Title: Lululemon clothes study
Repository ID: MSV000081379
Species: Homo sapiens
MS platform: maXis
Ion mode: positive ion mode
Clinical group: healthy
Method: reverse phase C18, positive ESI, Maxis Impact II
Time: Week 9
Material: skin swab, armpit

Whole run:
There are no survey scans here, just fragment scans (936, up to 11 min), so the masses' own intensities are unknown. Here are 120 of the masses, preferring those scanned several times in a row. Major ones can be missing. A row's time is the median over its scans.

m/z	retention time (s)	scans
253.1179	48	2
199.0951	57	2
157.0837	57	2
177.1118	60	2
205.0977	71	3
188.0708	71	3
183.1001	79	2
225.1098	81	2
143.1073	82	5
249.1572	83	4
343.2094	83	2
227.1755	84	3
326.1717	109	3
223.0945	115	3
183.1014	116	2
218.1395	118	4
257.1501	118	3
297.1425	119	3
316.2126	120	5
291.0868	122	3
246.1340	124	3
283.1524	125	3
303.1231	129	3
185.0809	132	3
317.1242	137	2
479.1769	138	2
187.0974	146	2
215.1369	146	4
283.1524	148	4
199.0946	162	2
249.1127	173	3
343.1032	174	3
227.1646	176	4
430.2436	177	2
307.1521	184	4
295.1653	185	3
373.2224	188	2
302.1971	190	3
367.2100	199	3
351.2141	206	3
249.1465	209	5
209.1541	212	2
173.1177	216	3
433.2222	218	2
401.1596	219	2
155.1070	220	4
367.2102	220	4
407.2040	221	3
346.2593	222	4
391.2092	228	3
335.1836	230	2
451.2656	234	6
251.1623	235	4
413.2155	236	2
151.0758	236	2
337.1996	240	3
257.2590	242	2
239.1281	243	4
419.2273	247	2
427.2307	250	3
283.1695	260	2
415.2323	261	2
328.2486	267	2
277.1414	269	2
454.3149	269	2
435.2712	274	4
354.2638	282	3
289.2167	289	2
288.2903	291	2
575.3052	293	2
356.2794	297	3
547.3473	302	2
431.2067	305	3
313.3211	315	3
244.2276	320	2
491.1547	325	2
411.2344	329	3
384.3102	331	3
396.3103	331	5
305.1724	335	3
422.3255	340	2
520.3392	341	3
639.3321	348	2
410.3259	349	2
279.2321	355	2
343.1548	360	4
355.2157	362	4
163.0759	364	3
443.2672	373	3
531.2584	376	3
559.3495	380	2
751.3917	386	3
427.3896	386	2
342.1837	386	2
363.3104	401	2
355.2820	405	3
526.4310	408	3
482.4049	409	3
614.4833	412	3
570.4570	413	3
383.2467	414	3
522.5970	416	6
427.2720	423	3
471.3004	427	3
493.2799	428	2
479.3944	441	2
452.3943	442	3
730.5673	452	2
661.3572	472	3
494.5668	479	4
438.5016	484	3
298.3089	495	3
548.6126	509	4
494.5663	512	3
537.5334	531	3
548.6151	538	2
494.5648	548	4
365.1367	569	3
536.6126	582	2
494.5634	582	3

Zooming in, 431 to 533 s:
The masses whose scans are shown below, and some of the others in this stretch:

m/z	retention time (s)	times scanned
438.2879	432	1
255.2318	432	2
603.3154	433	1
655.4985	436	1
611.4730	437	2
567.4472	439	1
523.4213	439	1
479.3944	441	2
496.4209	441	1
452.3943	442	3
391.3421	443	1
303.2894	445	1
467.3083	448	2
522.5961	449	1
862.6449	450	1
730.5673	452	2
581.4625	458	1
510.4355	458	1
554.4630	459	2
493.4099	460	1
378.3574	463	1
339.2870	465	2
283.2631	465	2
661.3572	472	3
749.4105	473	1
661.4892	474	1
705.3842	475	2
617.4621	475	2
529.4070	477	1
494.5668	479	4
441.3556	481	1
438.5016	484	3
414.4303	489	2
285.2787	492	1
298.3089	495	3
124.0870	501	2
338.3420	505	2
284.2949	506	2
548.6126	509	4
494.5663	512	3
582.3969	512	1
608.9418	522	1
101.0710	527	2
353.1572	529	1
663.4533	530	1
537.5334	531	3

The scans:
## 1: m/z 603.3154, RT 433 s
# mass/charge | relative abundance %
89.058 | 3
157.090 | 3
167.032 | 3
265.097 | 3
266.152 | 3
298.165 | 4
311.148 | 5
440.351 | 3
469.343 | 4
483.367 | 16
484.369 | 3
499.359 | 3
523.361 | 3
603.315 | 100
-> Precursor loses SO3 to 523.361.

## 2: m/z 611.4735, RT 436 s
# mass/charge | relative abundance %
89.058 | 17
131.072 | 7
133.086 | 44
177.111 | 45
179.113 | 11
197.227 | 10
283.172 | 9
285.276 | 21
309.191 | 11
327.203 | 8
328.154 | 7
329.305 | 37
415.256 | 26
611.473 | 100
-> [M+H]+ of C32H66O10; a weak lead is CCCCCCCCCCCCCCOCCOCCOCCOCCOCCOCCOCCOCCOCCO or something close to it.
Peaks:
  611.473 C32H67O10+ (precursor)
  415.256 C18H39O10+
  329.305 C20H41O3+
  327.203 C14H31O8+
  309.191 C14H29O7+
  285.276 C18H37O2+
  197.227 C14H29+
  177.111 C8H17O4+
  133.086 C6H13O3+
  131.072 C6H11O3+
  89.058 C4H9O2+

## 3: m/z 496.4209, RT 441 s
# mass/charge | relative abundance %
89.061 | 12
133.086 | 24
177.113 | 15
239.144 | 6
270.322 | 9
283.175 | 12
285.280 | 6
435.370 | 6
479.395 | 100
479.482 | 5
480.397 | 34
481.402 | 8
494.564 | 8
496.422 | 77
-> [M+NH4]+ of C26H54O7; a weak lead is 3,6,9,12,15,18-Hexaoxadotriacontan-1-ol, CCCCCCCCCCCCCCOCCOCCOCCOCCOCCOCCO or something close to it.
Peaks:
  496.422 C26H58NO7+ (precursor)
  479.395 C26H55O7+
  435.370 C24H51O6+
  283.175 C12H27O7+

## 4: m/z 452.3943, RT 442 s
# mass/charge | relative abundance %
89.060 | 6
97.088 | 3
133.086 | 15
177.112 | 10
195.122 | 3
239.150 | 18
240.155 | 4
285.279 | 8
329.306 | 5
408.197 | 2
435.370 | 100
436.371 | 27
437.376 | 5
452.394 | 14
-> [M+NH4]+ of C24H50O6; a weak lead is CCCCCCCCCCCCCCOCCOCCOCCOCCOCCO or something close to it.
Peaks:
  452.394 C24H54NO6+ (precursor)
  435.370 C24H51O6+
  239.150 C10H23O6+

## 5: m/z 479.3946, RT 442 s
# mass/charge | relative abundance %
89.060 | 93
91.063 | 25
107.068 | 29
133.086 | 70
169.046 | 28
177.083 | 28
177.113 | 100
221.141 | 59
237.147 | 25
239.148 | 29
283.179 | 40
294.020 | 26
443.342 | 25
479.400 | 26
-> Elutes with scan 3, and the two masses fit one molecule, C26H54O7, as [M+NH4]+ there and [M+H]+ here. The ion is then C26H55O7+.

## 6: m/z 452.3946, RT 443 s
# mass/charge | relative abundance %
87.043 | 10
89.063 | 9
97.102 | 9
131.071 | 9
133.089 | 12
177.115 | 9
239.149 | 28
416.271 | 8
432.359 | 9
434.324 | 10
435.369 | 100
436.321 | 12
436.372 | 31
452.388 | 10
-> Ion C24H54NO6+, likely [M+NH4]+ of C24H50O6; structure open. Likely class: Organooxygen compounds. A better scan would help confirm this.
Peaks:
  435.369 C24H51O6+
  239.149 C10H23O6+
  131.071 C6H11O3+
  97.102 C7H13+
  87.043 C4H7O2+
Candidates for C24H50O6 [M+NH4]+, with the chance of each:
  CCCCCCCCCCCCCCOCCOCCOCCOCCOCCO, p=47%
  something else, p=53%

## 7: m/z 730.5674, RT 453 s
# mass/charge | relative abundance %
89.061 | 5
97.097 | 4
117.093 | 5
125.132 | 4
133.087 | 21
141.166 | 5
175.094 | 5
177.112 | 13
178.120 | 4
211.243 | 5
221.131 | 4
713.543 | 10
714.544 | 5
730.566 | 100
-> Ion formula probably C37H80NO12+.
Peaks:
  730.566 C37H80NO12+ (precursor)
  714.544 C36H76NO12+
  713.543 C37H77O12+
  221.131 C17H17+
  211.243 C15H31+
  177.112 C8H17O4+
  141.166 C10H21+
  133.087 C6H13O3+
  125.132 C9H17+
  89.061 C4H9O2+

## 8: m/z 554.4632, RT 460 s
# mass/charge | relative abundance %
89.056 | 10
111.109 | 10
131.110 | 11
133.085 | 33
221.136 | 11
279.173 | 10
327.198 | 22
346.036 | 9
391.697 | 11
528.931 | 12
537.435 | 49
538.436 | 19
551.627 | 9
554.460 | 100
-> The ion is C29H64NO8+. A better scan would help confirm this.

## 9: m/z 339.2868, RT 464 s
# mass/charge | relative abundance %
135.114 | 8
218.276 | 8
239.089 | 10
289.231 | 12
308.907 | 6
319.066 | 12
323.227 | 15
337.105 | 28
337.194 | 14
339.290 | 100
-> The ion is C19H40NaO3+. Another ion of the same compound would help confirm this.

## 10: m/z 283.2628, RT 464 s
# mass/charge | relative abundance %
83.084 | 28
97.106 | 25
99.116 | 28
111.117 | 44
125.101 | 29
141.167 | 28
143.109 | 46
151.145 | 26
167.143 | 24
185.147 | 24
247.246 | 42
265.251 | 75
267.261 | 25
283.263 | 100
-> The ion is C18H35O2+. Some main peaks are unassigned, so the spectrum may be mixed.

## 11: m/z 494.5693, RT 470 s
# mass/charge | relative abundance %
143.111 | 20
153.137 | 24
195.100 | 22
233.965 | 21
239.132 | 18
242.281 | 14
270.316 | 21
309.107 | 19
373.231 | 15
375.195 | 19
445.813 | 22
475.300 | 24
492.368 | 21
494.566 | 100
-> Ion formula probably C34H72N+. A better scan would help confirm this. Some main peaks are unassigned, so the spectrum may be mixed.

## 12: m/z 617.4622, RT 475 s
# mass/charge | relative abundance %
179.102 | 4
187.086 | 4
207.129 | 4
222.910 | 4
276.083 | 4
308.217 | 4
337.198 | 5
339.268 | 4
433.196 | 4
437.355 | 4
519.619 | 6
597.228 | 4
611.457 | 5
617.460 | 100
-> Ion formula probably C32H66NaO9+. Another ion of the same compound would help confirm this.

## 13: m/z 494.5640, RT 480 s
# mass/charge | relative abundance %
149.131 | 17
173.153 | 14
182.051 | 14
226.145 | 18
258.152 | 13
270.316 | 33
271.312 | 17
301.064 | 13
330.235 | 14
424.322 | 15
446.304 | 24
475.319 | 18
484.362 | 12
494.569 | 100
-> Ion formula probably C34H72N+. A better scan would help confirm this.

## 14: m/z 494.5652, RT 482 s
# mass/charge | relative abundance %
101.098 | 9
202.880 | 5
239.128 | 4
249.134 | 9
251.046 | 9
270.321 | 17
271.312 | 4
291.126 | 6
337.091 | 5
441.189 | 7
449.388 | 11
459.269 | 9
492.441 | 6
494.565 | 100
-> Ion formula probably C34H72N+. A better scan would help confirm this.

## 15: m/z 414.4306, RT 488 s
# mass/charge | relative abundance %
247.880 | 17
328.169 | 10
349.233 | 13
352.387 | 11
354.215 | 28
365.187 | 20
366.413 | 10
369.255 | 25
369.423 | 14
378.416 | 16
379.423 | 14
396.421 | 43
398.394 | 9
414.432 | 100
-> Ion formula probably C26H56NO2+. A better scan would help confirm this.

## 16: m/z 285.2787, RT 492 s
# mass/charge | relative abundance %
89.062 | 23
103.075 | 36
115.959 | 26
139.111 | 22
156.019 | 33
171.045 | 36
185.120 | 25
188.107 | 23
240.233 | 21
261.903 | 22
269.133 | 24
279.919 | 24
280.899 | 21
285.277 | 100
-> Low-mass fragments fit 89.062 C4H9O2+.

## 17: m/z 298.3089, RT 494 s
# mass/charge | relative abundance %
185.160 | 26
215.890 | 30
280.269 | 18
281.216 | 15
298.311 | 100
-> The ion is C19H40NO+. A better scan would help confirm this.

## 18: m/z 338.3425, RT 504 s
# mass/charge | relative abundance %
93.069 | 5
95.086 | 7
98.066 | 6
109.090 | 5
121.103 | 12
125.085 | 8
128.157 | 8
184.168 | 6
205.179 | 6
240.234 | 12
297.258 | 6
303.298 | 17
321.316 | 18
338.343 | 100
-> Ion formula probably C22H44NO+.
Peaks:
  338.343 C22H44NO+ (precursor)
  321.316 C22H41O+
  240.234 C15H30NO+
  184.168 C11H22NO+
  121.103 C9H13+
  95.086 C7H11+
  93.069 C7H9+

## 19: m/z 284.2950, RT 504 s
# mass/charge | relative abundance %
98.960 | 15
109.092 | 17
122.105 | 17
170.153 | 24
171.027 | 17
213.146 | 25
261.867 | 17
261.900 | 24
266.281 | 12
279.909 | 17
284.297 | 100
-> Ion formula probably C18H38NO+.

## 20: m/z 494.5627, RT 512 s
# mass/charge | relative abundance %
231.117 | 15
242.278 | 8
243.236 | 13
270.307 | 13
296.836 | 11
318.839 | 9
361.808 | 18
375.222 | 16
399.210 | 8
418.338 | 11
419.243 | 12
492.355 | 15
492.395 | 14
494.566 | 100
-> Ion formula probably C34H72N+. A better scan would help confirm this.

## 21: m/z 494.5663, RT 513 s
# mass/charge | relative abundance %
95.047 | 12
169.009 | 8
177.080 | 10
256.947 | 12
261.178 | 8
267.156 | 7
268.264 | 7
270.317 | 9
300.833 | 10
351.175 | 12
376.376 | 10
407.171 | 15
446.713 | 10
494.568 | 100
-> Ion formula probably C34H72N+. A better scan would help confirm this.

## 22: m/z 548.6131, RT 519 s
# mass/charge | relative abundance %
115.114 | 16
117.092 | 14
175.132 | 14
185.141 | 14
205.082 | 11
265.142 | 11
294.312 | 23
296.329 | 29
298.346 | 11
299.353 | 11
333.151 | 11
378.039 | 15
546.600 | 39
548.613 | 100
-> Ion formula probably C38H78N+.

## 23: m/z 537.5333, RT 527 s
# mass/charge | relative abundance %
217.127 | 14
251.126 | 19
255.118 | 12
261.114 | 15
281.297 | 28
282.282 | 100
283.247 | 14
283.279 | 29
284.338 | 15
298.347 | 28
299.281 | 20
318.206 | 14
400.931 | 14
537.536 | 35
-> The ion is C34H69N2O2+. A better scan would help confirm this.

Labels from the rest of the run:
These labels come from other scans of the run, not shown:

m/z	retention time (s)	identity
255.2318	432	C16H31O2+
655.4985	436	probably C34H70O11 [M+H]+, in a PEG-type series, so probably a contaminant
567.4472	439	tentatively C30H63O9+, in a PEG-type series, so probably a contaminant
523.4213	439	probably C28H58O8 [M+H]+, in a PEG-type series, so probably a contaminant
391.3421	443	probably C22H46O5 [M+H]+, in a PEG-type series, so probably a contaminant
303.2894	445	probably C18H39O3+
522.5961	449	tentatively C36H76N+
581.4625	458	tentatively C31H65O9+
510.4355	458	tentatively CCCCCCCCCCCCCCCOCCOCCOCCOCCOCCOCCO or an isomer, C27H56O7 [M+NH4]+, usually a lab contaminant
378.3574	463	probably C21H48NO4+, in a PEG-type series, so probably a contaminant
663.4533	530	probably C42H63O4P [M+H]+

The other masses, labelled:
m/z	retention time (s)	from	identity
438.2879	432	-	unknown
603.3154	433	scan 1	unknown
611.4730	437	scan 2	tentatively CCCCCCCCCCCCCCOCCOCCOCCOCCOCCOCCOCCOCCOCCO or an isomer, C32H66O10 [M+H]+, usually a lab contaminant
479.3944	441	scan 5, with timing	probably [M+H]+ of the molecule that gives 496.4209 (tentatively 3,6,9,12,15,18-Hexaoxadotriacontan-1-ol or an isomer), usually a lab contaminant
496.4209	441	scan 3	tentatively 3,6,9,12,15,18-Hexaoxadotriacontan-1-ol or an isomer, C26H54O7 [M+NH4]+, usually a lab contaminant
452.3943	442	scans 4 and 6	tentatively CCCCCCCCCCCCCCOCCOCCOCCOCCOCCO or an isomer, C24H50O6 [M+NH4]+, usually a lab contaminant
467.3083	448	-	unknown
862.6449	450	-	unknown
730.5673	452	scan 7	tentatively C37H80NO12+
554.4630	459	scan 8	probably C29H64NO8+, in a PEG-type series, so probably a contaminant
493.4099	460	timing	probably [M+H]+ of the molecule that gives 510.4355 (tentatively CCCCCCCCCCCCCCCOCCOCCOCCOCCOCCOCCO or an isomer), usually a lab contaminant
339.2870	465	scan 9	probably C19H40NaO3+
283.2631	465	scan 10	probably C18H35O2+ (the spectrum may be mixed)
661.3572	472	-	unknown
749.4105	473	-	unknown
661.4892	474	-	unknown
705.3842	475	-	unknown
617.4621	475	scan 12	tentatively C32H66NaO9+
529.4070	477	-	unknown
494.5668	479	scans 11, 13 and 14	tentatively C34H72N+ (the spectrum may be mixed)
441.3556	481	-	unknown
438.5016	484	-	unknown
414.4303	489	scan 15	tentatively C26H56NO2+
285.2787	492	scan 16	unknown
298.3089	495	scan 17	probably C19H40NO+
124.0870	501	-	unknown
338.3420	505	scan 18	tentatively C22H44NO+
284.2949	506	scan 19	tentatively C18H38NO+
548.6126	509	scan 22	tentatively C38H78N+
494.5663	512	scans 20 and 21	tentatively C34H72N+
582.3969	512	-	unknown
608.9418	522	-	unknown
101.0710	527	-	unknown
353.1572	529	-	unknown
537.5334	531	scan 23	probably C34H69N2O2+

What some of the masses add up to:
- At 441 s, 2 masses probably come from one molecule, tentatively 3,6,9,12,15,18-Hexaoxadotriacontan-1-ol or an isomer (C26H54O7), usually a lab contaminant: 496.4209 [M+NH4]+ and 479.3944 [M+H]+.
- At 458 s, 2 masses probably come from one molecule, tentatively CCCCCCCCCCCCCCCOCCOCCOCCOCCOCCOCCO or an isomer (C27H56O7), usually a lab contaminant: 510.4355 [M+NH4]+ and 493.4099 [M+H]+.